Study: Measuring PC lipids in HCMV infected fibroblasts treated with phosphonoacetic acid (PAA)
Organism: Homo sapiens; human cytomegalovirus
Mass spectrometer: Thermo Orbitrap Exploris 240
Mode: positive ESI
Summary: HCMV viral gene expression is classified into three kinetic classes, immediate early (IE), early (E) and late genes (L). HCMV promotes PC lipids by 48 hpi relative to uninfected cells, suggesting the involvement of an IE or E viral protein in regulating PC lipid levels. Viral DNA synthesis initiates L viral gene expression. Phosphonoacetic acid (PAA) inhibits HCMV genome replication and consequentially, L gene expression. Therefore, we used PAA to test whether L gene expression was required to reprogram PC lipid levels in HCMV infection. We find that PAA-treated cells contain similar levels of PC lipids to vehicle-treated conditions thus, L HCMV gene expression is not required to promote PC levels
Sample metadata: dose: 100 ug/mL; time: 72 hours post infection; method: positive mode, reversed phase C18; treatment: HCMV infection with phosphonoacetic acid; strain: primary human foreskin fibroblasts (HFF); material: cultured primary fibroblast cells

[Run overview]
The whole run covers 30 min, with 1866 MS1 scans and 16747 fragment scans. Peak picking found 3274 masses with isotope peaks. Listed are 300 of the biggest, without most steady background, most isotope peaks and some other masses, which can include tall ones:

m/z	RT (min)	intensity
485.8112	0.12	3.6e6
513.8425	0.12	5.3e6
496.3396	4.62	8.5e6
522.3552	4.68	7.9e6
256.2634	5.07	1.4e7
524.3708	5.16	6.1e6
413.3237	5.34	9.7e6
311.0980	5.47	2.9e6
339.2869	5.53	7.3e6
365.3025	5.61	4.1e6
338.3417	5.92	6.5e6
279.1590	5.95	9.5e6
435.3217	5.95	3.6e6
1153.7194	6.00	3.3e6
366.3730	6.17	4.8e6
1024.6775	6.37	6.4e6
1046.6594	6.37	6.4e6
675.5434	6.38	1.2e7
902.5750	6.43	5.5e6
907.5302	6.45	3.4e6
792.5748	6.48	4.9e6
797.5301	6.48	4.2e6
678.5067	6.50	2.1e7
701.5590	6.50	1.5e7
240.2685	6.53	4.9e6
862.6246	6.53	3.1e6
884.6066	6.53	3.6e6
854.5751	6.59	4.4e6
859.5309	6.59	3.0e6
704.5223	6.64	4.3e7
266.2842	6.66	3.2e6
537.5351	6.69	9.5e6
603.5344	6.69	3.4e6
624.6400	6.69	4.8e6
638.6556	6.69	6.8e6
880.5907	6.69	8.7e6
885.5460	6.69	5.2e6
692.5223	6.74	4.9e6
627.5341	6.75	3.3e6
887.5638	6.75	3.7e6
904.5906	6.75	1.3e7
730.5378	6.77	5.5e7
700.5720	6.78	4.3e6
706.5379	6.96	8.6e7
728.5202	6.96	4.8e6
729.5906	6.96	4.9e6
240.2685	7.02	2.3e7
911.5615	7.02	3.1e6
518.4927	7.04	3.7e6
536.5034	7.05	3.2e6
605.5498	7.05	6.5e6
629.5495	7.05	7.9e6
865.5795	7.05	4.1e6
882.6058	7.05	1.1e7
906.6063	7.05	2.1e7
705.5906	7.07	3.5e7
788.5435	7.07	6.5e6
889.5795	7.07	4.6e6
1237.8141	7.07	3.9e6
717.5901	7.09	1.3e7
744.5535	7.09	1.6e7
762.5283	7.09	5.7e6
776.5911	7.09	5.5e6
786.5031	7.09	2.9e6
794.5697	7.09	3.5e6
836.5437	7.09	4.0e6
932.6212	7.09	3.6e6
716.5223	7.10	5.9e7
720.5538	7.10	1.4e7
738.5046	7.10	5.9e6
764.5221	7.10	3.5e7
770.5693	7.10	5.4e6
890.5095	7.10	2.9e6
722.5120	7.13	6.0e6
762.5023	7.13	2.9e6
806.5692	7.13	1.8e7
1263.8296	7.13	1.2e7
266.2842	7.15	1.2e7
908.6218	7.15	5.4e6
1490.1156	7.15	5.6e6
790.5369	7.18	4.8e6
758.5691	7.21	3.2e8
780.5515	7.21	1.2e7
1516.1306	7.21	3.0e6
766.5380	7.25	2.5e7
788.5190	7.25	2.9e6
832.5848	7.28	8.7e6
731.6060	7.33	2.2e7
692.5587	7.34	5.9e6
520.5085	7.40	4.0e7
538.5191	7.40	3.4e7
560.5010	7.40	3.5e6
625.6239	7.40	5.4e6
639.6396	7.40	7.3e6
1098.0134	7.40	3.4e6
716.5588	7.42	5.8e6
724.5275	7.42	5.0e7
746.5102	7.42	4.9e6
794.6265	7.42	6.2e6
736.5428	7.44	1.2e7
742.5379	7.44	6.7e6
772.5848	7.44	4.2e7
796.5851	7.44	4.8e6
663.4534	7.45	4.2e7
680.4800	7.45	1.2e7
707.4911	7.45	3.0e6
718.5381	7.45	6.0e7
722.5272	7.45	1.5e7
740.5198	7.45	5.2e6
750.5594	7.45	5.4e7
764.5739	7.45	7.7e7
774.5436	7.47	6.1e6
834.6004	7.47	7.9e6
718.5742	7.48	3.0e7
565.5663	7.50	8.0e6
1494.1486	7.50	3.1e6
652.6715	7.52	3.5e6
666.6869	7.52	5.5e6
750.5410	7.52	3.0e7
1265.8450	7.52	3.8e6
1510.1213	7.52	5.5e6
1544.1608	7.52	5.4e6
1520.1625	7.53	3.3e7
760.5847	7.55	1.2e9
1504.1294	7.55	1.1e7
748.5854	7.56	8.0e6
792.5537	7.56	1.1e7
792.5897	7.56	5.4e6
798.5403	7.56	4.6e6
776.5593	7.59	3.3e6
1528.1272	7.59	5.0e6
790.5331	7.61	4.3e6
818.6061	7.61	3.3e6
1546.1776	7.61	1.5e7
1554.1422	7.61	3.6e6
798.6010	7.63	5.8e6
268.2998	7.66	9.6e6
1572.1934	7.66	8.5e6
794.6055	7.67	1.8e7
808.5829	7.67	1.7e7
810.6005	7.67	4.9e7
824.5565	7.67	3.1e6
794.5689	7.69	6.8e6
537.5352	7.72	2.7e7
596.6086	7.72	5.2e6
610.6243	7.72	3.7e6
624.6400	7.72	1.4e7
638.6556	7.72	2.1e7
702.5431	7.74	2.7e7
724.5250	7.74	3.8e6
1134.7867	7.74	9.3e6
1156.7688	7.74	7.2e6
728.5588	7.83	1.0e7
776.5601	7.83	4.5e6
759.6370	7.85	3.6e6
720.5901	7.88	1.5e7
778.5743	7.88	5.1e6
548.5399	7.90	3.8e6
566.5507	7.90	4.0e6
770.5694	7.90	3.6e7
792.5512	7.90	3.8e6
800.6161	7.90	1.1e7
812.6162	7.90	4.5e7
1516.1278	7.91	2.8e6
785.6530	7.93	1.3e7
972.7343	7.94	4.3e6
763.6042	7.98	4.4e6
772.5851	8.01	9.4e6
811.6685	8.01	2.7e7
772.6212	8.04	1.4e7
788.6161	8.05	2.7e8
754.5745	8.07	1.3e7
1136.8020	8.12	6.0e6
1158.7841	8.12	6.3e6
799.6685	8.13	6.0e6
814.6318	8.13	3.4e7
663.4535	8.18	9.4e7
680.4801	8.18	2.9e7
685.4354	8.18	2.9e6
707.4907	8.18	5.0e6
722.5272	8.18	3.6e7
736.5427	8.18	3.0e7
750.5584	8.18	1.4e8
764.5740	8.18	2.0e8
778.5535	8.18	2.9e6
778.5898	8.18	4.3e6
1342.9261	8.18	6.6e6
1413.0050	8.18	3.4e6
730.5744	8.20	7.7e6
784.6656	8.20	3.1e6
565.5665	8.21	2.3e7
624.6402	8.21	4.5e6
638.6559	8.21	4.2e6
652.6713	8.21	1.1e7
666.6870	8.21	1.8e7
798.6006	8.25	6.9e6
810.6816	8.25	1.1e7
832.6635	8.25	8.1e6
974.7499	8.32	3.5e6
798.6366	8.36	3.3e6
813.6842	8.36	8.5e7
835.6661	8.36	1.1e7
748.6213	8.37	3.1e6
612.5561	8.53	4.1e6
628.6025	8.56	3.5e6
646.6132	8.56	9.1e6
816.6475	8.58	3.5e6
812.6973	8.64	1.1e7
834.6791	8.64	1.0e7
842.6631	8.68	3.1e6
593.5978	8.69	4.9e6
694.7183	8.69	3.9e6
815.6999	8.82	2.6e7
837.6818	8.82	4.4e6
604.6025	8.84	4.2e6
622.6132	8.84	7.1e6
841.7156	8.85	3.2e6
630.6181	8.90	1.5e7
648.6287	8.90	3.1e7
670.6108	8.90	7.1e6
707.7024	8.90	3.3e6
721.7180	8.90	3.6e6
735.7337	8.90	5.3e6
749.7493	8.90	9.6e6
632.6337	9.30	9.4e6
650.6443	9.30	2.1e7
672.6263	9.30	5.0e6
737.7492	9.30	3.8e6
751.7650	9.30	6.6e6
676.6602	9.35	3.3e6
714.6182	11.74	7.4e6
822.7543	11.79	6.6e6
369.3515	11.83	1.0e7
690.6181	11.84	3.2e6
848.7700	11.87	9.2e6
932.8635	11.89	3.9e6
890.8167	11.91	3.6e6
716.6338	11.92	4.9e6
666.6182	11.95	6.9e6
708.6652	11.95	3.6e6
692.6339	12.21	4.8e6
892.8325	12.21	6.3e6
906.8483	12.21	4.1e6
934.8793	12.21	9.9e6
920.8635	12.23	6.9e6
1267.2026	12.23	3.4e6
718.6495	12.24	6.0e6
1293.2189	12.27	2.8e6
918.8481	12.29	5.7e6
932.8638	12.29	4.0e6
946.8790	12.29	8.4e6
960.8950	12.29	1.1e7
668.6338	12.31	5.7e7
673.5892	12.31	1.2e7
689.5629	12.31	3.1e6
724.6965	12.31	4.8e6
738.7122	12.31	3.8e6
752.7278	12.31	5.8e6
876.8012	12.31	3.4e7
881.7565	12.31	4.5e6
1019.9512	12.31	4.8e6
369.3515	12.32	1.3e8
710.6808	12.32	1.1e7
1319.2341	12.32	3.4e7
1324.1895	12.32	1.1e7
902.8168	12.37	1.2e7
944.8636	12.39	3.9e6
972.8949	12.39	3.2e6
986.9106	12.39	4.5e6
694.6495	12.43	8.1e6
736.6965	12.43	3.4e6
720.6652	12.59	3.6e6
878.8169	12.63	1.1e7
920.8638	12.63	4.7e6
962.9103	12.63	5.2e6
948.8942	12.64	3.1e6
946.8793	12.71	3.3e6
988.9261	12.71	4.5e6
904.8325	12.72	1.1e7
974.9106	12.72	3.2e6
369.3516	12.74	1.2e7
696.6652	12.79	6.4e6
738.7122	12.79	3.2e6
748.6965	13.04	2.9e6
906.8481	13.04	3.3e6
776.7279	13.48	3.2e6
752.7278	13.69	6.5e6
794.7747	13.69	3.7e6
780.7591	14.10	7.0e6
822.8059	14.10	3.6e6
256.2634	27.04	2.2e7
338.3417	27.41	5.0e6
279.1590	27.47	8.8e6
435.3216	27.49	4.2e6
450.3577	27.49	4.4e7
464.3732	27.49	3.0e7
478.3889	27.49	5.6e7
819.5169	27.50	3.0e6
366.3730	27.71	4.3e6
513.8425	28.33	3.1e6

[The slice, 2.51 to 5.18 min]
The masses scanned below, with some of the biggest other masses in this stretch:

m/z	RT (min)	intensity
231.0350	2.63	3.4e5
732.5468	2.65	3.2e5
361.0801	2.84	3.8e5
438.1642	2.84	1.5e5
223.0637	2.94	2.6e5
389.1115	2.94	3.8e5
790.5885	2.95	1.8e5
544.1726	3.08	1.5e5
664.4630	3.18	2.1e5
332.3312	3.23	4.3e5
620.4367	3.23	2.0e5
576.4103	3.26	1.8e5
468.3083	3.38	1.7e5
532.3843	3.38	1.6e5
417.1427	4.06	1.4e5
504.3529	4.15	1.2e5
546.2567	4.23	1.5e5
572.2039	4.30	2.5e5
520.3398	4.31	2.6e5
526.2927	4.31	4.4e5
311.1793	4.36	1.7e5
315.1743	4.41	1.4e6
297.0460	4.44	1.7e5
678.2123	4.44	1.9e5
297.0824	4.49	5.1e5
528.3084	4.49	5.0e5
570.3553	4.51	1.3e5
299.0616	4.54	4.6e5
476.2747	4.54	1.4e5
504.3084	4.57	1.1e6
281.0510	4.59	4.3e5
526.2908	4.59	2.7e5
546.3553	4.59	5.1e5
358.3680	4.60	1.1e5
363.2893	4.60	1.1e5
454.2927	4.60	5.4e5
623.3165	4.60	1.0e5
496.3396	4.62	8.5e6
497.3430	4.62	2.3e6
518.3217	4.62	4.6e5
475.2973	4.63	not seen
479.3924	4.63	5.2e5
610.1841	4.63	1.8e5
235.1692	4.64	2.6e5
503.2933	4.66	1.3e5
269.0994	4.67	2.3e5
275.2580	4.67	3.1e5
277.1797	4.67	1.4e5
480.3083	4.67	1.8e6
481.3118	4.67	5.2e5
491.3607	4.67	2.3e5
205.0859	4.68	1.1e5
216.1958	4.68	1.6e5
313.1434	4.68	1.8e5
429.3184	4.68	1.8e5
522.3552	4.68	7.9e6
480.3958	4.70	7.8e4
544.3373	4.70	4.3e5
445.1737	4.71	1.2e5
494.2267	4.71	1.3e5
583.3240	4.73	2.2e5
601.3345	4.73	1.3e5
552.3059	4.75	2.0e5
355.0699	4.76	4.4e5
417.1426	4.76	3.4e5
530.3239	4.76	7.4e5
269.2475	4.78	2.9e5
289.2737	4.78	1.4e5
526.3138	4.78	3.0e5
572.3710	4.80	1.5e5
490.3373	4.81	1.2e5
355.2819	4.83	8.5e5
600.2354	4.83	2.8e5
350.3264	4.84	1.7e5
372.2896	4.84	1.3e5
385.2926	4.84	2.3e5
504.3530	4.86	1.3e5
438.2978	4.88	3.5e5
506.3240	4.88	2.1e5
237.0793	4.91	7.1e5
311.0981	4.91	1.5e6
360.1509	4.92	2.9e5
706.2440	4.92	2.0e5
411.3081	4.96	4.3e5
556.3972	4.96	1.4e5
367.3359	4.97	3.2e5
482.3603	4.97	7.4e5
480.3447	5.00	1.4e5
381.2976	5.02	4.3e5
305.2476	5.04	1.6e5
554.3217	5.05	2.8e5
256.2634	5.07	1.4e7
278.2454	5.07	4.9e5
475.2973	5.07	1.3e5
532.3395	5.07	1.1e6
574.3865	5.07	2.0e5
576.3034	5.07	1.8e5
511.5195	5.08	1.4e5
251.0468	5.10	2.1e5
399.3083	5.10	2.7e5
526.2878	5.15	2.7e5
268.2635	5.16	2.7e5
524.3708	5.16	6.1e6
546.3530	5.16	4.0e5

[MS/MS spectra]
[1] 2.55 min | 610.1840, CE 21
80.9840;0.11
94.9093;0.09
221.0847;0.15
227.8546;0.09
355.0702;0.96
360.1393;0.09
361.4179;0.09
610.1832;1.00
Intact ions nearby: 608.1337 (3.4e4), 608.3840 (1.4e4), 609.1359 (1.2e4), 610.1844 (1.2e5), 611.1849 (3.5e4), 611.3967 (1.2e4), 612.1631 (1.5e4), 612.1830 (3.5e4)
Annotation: Reads as siloxane background ion. This scan alone may not settle the call.

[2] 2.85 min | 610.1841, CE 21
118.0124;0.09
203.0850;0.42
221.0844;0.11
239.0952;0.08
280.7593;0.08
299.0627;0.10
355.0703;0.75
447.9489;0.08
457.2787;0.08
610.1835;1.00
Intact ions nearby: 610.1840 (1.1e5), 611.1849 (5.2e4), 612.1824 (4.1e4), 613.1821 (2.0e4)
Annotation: Reads as siloxane background ion.

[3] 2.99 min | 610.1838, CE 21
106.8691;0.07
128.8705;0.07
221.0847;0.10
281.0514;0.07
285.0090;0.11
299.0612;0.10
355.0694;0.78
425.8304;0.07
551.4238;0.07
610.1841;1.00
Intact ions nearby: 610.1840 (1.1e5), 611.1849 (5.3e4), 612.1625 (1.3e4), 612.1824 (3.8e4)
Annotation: Reads as siloxane background ion. This scan alone may not settle the call.

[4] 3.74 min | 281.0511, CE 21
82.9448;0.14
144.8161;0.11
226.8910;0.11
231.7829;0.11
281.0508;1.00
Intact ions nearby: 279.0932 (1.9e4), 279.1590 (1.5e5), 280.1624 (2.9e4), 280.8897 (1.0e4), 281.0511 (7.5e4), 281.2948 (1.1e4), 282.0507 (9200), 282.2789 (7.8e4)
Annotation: Reads as inorganic or metal-containing ion.

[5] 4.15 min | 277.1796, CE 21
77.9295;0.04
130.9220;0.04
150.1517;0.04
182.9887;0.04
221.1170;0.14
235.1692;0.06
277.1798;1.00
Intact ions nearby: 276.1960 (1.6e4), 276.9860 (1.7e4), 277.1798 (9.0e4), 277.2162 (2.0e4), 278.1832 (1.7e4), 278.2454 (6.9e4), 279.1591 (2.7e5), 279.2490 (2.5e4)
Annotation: Best ion formula, uncertain: C17H25O3+.
Peak formulas, by exact mass: m/z 277.1798 C17H25O3+ (precursor); m/z 235.1692 C15H23O2+ loss of C2H2O; m/z 221.1170 C13H17O3+ loss of C4H8

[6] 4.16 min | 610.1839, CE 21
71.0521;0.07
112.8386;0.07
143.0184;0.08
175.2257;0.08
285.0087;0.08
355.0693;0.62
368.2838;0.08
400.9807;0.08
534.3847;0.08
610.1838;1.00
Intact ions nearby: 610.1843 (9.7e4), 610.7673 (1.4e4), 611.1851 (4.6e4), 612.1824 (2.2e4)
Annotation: Reads as siloxane background ion. This scan alone may not settle the call.

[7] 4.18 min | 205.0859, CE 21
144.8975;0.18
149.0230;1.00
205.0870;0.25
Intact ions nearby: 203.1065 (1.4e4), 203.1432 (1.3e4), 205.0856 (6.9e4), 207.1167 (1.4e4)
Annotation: The ion is C12H13O3+. This scan alone may not settle the call.
Peak formulas, by exact mass: m/z 205.0870 C12H13O3+ (precursor); m/z 149.0230 C8H5O3+ loss of C4H8

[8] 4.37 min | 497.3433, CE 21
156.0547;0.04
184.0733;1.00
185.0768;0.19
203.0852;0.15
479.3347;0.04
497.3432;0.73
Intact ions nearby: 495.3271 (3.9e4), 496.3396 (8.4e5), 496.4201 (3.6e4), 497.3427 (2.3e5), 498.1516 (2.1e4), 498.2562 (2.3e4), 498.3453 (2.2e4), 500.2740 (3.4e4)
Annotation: The ion is C24H51NO7P+. Class: Glycerophospholipids. The selected precursor is its M+1 isotope peak.

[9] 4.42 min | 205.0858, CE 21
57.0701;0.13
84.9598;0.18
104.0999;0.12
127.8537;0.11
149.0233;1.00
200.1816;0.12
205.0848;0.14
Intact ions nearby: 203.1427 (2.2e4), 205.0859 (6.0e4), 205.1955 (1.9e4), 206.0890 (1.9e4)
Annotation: Mass differences fit C4H8 to 149.0233.

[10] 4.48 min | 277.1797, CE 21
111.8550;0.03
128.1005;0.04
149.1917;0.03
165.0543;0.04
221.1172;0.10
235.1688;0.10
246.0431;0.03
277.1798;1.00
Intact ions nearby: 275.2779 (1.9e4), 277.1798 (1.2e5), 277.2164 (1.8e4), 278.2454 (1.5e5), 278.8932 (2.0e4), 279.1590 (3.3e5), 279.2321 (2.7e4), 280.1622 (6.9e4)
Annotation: The ion is C17H25O3+.
Candidates for C17H24O3 [M+H]+, with the chance of each: CCCCC(=O)c1c(O)cc(O)c(CC=C(C)C)c1C 0.12; COc1cc(CC=C(C)C)c(O)c2c1CCC(C)(C)O2 0.04; COc1c2c(cc3c1OC(C)(C)CC3)OC(C)(C)CC2 0.04; not listed 0.80
Peak formulas, by exact mass: m/z 277.1798 C17H25O3+ (precursor); m/z 235.1688 C15H23O2+ loss of C2H2O; m/z 221.1172 C13H17O3+ loss of C4H8; m/z 165.0543 C9H9O3+

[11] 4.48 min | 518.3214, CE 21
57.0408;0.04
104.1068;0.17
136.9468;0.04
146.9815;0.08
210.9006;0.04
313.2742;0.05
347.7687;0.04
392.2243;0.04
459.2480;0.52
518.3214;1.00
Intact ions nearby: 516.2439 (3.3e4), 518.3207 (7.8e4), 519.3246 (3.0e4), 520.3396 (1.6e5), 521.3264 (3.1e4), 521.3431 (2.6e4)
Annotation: Probably LPC 16:0, C24H50NO7P, as [M+Na]+.
Peak formulas, by exact mass: m/z 518.3214 C24H50NNaO7P+ (precursor); m/z 459.2480 C21H41NaO7P+ loss of C3H9N; m/z 313.2742 C19H37O3+; m/z 146.9815 C2H5NaO4P+; m/z 104.1068 C5H14NO+

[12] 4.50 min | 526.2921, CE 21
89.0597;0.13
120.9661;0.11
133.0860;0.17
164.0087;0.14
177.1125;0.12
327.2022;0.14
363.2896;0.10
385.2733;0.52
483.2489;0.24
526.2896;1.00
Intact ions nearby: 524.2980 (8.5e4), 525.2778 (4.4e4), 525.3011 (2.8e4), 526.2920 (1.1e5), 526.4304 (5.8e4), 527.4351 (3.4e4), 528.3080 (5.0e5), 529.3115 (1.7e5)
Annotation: A weak lead: PE O-20:3, C25H46NO7P, [M+Na]+.
Peak formulas, by exact mass: m/z 526.2896 C25H46NNaO7P+ (precursor); m/z 483.2489 C23H41NaO7P+ loss of C2H5N; m/z 363.2896 C23H39O3+; m/z 164.0087 C2H8NNaO4P+

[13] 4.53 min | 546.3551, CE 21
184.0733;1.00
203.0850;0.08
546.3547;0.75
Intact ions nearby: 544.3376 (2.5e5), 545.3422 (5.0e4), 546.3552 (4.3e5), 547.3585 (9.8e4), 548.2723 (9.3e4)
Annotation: Lipid: LPC 20:3 (C28H52NO7P, [M+H]+). Double-bond position and branching are not determined.
Peak formulas, by exact mass: m/z 546.3547 C28H53NO7P+ (precursor); m/z 203.0850 C16H11+; m/z 184.0733 C5H15NO4P+

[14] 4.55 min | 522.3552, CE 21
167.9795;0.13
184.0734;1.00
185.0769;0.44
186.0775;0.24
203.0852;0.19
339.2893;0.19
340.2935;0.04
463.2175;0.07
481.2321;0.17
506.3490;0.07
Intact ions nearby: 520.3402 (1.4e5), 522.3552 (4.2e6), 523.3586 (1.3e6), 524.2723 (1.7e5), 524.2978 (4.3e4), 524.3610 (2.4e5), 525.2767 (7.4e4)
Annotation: The ion is C26H53NO7P+. Class: Glycerophospholipids. This scan alone may not settle the call.
Peak formulas, by exact mass: m/z 339.2893 C21H39O3+; m/z 203.0852 C16H11+; m/z 184.0734 C5H15NO4P+

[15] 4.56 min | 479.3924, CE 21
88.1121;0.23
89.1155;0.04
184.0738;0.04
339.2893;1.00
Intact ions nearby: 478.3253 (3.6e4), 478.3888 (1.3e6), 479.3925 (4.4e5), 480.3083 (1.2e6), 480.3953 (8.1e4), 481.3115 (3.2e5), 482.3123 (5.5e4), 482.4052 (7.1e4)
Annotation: Best ion formula, uncertain: C29H52NO4+. The selected precursor is its M+1 isotope peak.

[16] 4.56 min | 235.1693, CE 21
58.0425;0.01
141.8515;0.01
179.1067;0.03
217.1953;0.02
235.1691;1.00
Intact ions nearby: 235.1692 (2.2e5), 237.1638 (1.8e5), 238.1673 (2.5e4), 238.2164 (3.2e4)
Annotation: Best ion formula, uncertain: C15H23O2+.

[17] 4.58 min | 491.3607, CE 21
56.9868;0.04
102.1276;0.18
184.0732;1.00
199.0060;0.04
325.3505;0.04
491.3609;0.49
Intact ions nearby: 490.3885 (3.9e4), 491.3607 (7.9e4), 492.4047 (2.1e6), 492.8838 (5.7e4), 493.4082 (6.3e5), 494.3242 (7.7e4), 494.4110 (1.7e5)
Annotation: Best ion formula, uncertain: C25H52N2O5P+.
Peak formulas, by exact mass: m/z 491.3609 C25H52N2O5P+ (precursor); m/z 184.0732 C5H15NO4P+; m/z 102.1276 C6H16N+

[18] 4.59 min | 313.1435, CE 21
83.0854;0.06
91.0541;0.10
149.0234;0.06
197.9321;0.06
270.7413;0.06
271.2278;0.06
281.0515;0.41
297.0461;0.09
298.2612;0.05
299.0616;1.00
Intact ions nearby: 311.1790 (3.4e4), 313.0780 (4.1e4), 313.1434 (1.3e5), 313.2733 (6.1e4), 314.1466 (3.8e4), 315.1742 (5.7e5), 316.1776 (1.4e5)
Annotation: No annotation.

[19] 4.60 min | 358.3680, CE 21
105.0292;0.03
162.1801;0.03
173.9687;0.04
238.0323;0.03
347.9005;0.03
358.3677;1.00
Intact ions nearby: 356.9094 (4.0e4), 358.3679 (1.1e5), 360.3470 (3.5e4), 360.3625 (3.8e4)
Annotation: Best ion formula, uncertain: C22H48NO2+.

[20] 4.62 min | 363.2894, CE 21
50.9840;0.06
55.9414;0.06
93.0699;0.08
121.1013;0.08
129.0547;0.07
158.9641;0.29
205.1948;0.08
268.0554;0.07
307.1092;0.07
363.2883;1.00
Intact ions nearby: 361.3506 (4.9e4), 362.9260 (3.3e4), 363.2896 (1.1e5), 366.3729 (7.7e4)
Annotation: No confident match or formula.

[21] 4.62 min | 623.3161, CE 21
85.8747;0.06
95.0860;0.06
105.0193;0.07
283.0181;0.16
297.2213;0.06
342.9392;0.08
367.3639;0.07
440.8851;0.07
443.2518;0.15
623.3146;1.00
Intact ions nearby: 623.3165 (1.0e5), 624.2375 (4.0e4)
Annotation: The ion is C27H53NaO12P+. This ion alone may not settle the call.

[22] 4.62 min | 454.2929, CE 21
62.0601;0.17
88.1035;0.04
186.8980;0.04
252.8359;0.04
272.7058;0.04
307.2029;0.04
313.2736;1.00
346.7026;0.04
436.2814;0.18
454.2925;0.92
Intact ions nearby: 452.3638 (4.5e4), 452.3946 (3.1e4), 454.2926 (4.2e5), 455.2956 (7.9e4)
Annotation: [M+H]+ of LPE 16:0, C21H44NO7P (rule-based lipid annotation).
Peak formulas, by exact mass: m/z 454.2925 C21H45NO7P+ (precursor); m/z 436.2814 C21H43NO6P+ loss of H2O; m/z 313.2736 C19H37O3+; m/z 307.2029 C15H32O4P+; m/z 62.0601 C2H8NO+

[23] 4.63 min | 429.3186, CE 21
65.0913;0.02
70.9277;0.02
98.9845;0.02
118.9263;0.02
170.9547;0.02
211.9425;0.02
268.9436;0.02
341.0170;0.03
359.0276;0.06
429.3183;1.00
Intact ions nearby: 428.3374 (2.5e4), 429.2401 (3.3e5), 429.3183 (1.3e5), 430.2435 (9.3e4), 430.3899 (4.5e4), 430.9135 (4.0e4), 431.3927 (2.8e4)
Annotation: Reads as siloxane background ion. This scan alone may not settle the call. The spectrum may be mixed.

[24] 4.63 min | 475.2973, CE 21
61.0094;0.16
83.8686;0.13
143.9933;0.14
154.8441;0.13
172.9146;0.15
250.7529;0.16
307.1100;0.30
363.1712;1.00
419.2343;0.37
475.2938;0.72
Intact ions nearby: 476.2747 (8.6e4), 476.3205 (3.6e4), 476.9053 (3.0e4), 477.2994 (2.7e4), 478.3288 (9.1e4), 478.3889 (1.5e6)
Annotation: Ranked ion formulas (unconfirmed): C28H44O4P+ 0.27. Mass differences fit C4H8 to 419.2343.

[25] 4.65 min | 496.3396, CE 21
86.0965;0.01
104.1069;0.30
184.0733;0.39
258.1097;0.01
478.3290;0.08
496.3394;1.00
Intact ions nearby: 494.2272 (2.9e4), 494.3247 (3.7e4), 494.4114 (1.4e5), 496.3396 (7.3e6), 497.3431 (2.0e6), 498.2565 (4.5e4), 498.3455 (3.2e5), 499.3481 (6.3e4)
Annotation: Comes out with scan 11, and the two masses fit one molecule, C24H50NO7P, as [M+Na]+ there and [M+H]+ here. Lipid: LPC 16:0 (C24H50NO7P, [M+H]+). Branching and the place of the chain on the backbone are not determined.
Peak formulas, by exact mass: m/z 496.3394 C24H51NO7P+ (precursor); m/z 478.3290 C24H49NO6P+ loss of H2O; m/z 184.0733 C5H15NO4P+; m/z 104.1069 C5H14NO+

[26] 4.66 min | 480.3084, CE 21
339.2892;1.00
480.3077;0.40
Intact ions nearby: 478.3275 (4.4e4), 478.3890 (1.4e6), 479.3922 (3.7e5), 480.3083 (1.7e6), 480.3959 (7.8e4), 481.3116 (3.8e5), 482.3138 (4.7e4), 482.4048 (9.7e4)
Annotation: Lipid: LPE 18:1 (C23H46NO7P, [M+H]+). Double-bond position and branching are not determined.
Peak formulas, by exact mass: m/z 480.3077 C23H47NO7P+ (precursor); m/z 339.2892 C21H39O3+

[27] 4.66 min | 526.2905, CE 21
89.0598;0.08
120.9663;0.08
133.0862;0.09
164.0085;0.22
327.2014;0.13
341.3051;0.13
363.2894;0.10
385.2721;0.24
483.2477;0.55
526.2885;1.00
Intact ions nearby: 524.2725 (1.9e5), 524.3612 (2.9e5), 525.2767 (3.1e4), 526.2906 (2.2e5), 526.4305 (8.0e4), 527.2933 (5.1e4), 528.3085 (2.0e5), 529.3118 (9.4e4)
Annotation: A weak lead: PE O-20:3, C25H46NO7P, [M+Na]+.
Peak formulas, by exact mass: m/z 526.2885 C25H46NNaO7P+ (precursor); m/z 483.2477 C23H41NaO7P+ loss of C2H5N; m/z 363.2894 C23H39O3+; m/z 341.3051 C21H41O3+; m/z 164.0085 C2H8NNaO4P+

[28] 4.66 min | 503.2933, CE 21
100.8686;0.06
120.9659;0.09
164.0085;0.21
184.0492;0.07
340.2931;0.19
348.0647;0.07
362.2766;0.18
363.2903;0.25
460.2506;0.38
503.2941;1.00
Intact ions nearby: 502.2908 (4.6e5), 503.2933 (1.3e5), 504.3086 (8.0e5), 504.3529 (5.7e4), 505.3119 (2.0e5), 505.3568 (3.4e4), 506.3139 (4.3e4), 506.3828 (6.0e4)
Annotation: The ion is C23H46NNaO7P+. The selected precursor is its M+1 isotope peak.

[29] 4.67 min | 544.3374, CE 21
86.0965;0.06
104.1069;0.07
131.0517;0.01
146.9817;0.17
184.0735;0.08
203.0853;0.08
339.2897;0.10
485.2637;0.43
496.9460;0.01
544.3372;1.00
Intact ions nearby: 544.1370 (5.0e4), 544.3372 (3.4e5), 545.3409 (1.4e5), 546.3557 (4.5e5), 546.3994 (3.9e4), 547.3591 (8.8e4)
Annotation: Likely formula C26H52NO7P ([M+Na]+, ion C26H52NNaO7P+). Class: Glycerophospholipids.
Peak formulas, by exact mass: m/z 544.3372 C26H52NNaO7P+ (precursor); m/z 485.2637 C23H43NaO7P+ loss of C3H9N; m/z 339.2897 C21H39O3+; m/z 203.0853 C16H11+; m/z 146.9817 C2H5NaO4P+; m/z 104.1069 C5H14NO+; m/z 86.0965 C5H12N+

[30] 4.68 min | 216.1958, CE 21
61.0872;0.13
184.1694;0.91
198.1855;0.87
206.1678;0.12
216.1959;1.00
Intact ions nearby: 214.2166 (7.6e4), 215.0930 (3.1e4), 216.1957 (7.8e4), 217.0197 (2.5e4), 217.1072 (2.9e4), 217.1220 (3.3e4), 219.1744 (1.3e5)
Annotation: Likely formula C12H25NO2 ([M+H]+, ion C12H26NO2+).
Peak formulas, by exact mass: m/z 216.1959 C12H26NO2+ (precursor); m/z 198.1855 C12H24NO+ loss of H2O; m/z 184.1694 C11H22NO+ loss of CH4O

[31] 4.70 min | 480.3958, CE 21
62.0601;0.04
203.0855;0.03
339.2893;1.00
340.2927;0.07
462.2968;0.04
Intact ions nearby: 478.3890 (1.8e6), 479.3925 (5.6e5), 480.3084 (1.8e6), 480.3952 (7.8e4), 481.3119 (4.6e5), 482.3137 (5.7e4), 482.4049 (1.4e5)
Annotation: Best ion formula, uncertain: C29H52NO4+. The selected precursor is its M+2 isotope peak. The spectrum may be mixed.

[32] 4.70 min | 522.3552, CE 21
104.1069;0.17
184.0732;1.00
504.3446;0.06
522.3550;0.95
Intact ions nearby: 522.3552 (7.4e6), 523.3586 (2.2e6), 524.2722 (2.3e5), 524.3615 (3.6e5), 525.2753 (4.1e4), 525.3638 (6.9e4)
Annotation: Appears at about the same time as scan 29, and the two masses fit one molecule, C26H52NO7P, as [M+Na]+ there and [M+H]+ here. So this ion is probably C26H53NO7P+.
Peak formulas, by exact mass: m/z 522.3550 C26H53NO7P+ (precursor); m/z 504.3446 C26H51NO6P+ loss of H2O; m/z 184.0732 C5H15NO4P+; m/z 104.1069 C5H14NO+

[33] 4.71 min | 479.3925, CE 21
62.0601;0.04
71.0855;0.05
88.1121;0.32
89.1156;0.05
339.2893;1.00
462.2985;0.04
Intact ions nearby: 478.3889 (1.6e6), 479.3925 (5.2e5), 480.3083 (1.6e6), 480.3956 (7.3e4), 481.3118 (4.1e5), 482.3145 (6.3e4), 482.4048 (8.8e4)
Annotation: The ion is C29H52NO4+. Class: Steroids and steroid derivatives. The selected precursor is its M+1 isotope peak.

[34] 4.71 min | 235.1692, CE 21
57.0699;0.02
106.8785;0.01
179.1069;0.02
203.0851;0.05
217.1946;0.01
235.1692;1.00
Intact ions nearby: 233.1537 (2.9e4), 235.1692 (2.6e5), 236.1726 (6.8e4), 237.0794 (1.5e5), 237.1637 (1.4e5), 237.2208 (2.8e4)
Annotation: Best ion formula, uncertain: C15H23O2+.

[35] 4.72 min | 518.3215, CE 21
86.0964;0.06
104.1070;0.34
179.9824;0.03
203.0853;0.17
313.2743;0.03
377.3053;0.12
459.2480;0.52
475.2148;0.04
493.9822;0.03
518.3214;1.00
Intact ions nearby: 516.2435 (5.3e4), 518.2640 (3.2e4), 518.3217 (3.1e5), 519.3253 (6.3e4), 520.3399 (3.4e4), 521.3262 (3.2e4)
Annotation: Best ion formula, uncertain: C24H50NNaO7P+.
Peak formulas, by exact mass: m/z 518.3214 C24H50NNaO7P+ (precursor); m/z 459.2480 C21H41NaO7P+ loss of C3H9N; m/z 313.2743 C19H37O3+; m/z 104.1070 C5H14NO+; m/z 86.0964 C5H12N+

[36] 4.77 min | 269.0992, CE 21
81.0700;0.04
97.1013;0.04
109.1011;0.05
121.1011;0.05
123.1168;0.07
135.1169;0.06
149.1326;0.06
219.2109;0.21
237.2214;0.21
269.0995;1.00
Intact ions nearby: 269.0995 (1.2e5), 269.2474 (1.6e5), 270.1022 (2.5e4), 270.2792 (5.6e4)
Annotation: Best ion formula, uncertain: C17H17OS+. The call may need more than this one scan. The spectrum may be mixed.

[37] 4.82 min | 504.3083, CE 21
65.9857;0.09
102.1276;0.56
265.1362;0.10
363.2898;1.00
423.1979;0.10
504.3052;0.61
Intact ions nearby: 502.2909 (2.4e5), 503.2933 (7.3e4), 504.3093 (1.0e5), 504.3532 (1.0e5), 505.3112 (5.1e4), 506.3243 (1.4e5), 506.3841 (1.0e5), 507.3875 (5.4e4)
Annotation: This mass peaks at the same time as that of scan 12, and the two masses fit one molecule, C25H46NO7P, as [M+Na]+ there and [M+H]+ here. Lipid: LPE 20:3 (C25H46NO7P, [M+H]+). The chain is known only by its carbons and double bonds.
Peak formulas, by exact mass: m/z 504.3052 C25H47NO7P+ (precursor); m/z 363.2898 C23H39O3+; m/z 102.1276 C6H16N+

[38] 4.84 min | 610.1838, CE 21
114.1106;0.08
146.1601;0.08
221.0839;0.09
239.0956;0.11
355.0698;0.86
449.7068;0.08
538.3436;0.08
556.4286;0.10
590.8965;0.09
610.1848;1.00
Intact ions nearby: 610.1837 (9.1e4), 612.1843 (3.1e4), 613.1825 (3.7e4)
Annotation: Reads as siloxane background ion. This scan alone may not settle the call.

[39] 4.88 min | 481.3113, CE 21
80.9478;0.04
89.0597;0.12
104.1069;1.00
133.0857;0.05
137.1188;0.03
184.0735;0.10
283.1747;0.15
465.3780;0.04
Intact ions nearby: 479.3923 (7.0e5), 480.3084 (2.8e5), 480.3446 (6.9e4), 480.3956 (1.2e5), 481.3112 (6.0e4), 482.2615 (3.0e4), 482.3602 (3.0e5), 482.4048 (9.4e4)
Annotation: A weak lead: LPE 18:1, C23H46NO7P, [M+H]+. The selected precursor is its M+1 isotope peak.

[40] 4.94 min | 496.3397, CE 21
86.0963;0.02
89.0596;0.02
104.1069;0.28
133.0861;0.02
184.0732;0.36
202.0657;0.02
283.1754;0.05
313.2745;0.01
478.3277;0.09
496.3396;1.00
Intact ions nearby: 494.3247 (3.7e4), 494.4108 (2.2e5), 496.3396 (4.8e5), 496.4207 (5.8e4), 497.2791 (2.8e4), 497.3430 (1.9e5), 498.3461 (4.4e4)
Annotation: This mass peaks at the same time as that of scan 11, and together they fit one molecule, C24H50NO7P, as [M+Na]+ there and [M+H]+ here. Level 3: LPC 16:0 | C24H50NO7P | [M+H]+.
Peak formulas, by exact mass: m/z 496.3396 C24H51NO7P+ (precursor); m/z 478.3277 C24H49NO6P+ loss of H2O; m/z 184.0732 C5H15NO4P+; m/z 104.1069 C5H14NO+; m/z 86.0963 C5H12N+

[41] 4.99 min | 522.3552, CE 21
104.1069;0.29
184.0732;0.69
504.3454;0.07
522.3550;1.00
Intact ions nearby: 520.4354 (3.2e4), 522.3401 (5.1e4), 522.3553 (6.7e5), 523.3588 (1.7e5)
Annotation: This mass peaks at the same time as that of scan 29, and the two masses fit one molecule, C26H52NO7P, as [M+Na]+ there and [M+H]+ here. Lipid: LPC 18:1 (C26H52NO7P, [M+H]+). The chain is known only by its carbons and double bonds.
Peak formulas, by exact mass: m/z 522.3550 C26H53NO7P+ (precursor); m/z 504.3454 C26H51NO6P+ loss of H2O; m/z 184.0732 C5H15NO4P+; m/z 104.1069 C5H14NO+

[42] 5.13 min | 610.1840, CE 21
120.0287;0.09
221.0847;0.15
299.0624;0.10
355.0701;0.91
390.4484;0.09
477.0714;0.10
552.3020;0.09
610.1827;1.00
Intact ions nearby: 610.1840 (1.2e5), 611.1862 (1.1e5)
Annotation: Reads as siloxane background ion. This scan alone may not settle the call.

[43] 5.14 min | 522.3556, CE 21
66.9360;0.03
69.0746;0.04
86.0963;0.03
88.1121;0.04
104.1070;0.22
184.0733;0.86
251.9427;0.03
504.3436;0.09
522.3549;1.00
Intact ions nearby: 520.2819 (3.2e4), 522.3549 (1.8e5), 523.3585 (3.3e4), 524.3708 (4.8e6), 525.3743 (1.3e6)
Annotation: This mass peaks at the same time as that of scan 29, and together they fit one molecule, C26H52NO7P, as [M+Na]+ there and [M+H]+ here. [M+H]+ of LPC 18:1, C26H52NO7P (rule-based lipid annotation). The chain is known only by its carbons and double bonds.
Peak formulas, by exact mass: m/z 522.3549 C26H53NO7P+ (precursor); m/z 504.3436 C26H51NO6P+ loss of H2O; m/z 184.0733 C5H15NO4P+; m/z 104.1070 C5H14NO+; m/z 88.1121 C5H14N+

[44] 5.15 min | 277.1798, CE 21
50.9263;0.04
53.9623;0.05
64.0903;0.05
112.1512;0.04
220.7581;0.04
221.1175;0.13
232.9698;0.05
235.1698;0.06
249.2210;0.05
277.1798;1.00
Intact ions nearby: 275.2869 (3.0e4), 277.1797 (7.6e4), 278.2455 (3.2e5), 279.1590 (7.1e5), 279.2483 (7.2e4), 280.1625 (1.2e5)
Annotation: Best ion formula, uncertain: C17H25O3+.

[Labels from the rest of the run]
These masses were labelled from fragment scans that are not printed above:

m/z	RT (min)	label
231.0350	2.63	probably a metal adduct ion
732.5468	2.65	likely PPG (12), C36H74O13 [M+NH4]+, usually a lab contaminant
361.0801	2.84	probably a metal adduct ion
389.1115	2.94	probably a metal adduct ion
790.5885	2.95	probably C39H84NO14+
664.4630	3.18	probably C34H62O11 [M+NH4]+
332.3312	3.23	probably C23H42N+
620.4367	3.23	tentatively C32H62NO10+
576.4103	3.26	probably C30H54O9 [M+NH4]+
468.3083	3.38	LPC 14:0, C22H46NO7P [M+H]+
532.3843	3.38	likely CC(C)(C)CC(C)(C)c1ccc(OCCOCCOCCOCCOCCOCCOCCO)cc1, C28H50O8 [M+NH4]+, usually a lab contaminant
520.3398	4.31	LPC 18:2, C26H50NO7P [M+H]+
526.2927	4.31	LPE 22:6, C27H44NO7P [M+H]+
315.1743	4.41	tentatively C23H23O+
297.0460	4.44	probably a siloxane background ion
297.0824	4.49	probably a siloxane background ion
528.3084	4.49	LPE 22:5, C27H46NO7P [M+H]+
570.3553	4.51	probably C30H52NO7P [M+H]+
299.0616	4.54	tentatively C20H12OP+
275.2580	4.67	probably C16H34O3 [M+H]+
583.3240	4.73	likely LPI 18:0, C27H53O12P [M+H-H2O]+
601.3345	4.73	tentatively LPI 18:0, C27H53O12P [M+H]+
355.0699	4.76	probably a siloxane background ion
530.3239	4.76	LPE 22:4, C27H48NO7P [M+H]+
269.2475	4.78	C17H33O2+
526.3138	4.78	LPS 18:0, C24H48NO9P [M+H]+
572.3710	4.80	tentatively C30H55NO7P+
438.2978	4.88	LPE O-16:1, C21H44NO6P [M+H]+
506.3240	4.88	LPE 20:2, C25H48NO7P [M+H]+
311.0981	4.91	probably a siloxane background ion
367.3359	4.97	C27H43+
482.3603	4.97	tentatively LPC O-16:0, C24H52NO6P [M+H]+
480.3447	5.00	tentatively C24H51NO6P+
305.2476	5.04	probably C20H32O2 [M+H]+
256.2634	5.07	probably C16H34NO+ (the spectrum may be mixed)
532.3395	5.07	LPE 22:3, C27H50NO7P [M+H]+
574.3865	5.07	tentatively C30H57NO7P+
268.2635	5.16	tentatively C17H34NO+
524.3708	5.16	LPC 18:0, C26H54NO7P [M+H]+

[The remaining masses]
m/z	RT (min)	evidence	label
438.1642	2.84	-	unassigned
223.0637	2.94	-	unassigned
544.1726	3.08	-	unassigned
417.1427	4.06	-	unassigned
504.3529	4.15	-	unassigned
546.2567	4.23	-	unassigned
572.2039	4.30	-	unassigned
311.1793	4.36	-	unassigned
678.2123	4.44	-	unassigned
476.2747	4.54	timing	probably [M+Na]+ of the molecule that gives 454.2927 (LPE 16:0)
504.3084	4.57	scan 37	LPE 20:3, C25H46NO7P [M+H]+
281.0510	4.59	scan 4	probably an inorganic or metal-containing ion
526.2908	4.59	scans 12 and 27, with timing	probably [M+Na]+ of the molecule that gives 504.3084 (LPE 20:3)
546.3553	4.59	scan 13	LPC 20:3, C28H52NO7P [M+H]+
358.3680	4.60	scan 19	tentatively C22H48NO2+
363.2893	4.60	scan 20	unassigned
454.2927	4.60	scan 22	LPE 16:0, C21H44NO7P [M+H]+
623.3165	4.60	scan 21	probably C27H53NaO12P+
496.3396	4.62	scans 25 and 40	LPC 16:0, C24H50NO7P [M+H]+
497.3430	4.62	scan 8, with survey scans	probably an isotope peak of 496.3396
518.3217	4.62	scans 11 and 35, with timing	probably [M+Na]+ of the molecule that gives 496.3396 (LPC 16:0)
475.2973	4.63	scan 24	unassigned
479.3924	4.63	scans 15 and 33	perhaps an isotope peak of C29H52NO4+
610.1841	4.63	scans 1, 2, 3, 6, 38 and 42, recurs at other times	probably a siloxane background ion (perhaps background, or a peak's tail)
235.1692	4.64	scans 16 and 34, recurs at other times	tentatively C15H23O2+ (perhaps background, or a peak's tail)
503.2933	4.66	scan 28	perhaps an isotope peak of C23H46NNaO7P+
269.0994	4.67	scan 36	tentatively C17H17OS+ (the spectrum may be mixed)
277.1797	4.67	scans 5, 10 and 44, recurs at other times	tentatively C17H25O3+ (perhaps background, or a peak's tail)
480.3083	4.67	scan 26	LPE 18:1, C23H46NO7P [M+H]+
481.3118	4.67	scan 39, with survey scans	probably an isotope peak of 480.3083
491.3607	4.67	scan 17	tentatively C25H52N2O5P+
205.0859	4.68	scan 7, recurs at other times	probably C12H13O3+ (perhaps background, or a peak's tail)
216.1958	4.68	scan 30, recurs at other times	probably C12H25NO2 [M+H]+ (perhaps background, or a peak's tail)
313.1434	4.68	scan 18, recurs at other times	unassigned (perhaps background, or a peak's tail)
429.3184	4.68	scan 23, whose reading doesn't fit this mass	unassigned
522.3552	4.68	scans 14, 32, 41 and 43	LPC 18:1, C26H52NO7P [M+H]+
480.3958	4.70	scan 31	perhaps an isotope peak of C29H52NO4+
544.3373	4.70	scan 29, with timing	probably [M+Na]+ of the molecule that gives 522.3552 (LPC 18:1)
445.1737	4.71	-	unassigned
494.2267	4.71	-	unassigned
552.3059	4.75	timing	probably [M+Na]+ of the molecule that gives 530.3239 (LPE 22:4)
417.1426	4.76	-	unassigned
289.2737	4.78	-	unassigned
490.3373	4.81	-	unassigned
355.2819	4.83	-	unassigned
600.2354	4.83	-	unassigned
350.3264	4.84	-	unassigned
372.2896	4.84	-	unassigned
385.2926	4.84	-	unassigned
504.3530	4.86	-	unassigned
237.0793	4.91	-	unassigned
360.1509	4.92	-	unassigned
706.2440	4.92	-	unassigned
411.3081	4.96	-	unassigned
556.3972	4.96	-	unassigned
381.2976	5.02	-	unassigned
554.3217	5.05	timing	probably [M+Na]+ of the molecule that gives 532.3395 (LPE 22:3)
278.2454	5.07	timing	probably [M+Na]+ of the molecule that gives 256.2634 (C16H33NO)
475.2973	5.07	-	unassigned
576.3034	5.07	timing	probably [M+2Na-H]+ of the molecule that gives 532.3395 (LPE 22:3)
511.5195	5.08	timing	probably [2M+H]+ of the molecule that gives 256.2634 (C16H33NO)
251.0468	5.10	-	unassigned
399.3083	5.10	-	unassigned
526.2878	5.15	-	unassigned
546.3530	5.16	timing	probably [M+Na]+ of the molecule that gives 524.3708 (LPC 18:0)

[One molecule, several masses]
- At 4.57 min, 2 masses probably come from one molecule, LPE 20:3 (C25H46NO7P): 504.3084 [M+H]+ and 526.2908 [M+Na]+.
- At 4.60 min, 2 masses probably come from one molecule, LPE 16:0 (C21H44NO7P): 454.2927 [M+H]+ and 476.2747 [M+Na]+.
- At 4.62 min, 2 masses probably come from one molecule, LPC 16:0 (C24H50NO7P): 496.3396 [M+H]+ and 518.3217 [M+Na]+.
- At 4.68 min, 2 masses probably come from one molecule, LPC 18:1 (C26H52NO7P): 522.3552 [M+H]+ and 544.3373 [M+Na]+.
- At 4.76 min, 2 masses probably come from one molecule, LPE 22:4 (C27H48NO7P): 530.3239 [M+H]+ and 552.3059 [M+Na]+.
- At 5.07 min, 3 masses probably come from one molecule, LPE 22:3 (C27H50NO7P): 532.3395 [M+H]+, 554.3217 [M+Na]+ and 576.3034 [M+2Na-H]+.
- At 5.07 min, 3 masses probably come from one molecule, C16H33NO: 256.2634 [M+H]+, 278.2454 [M+Na]+ and 511.5195 [2M+H]+.
- At 5.16 min, 2 masses probably come from one molecule, LPC 18:0 (C26H54NO7P): 524.3708 [M+H]+ and 546.3530 [M+Na]+.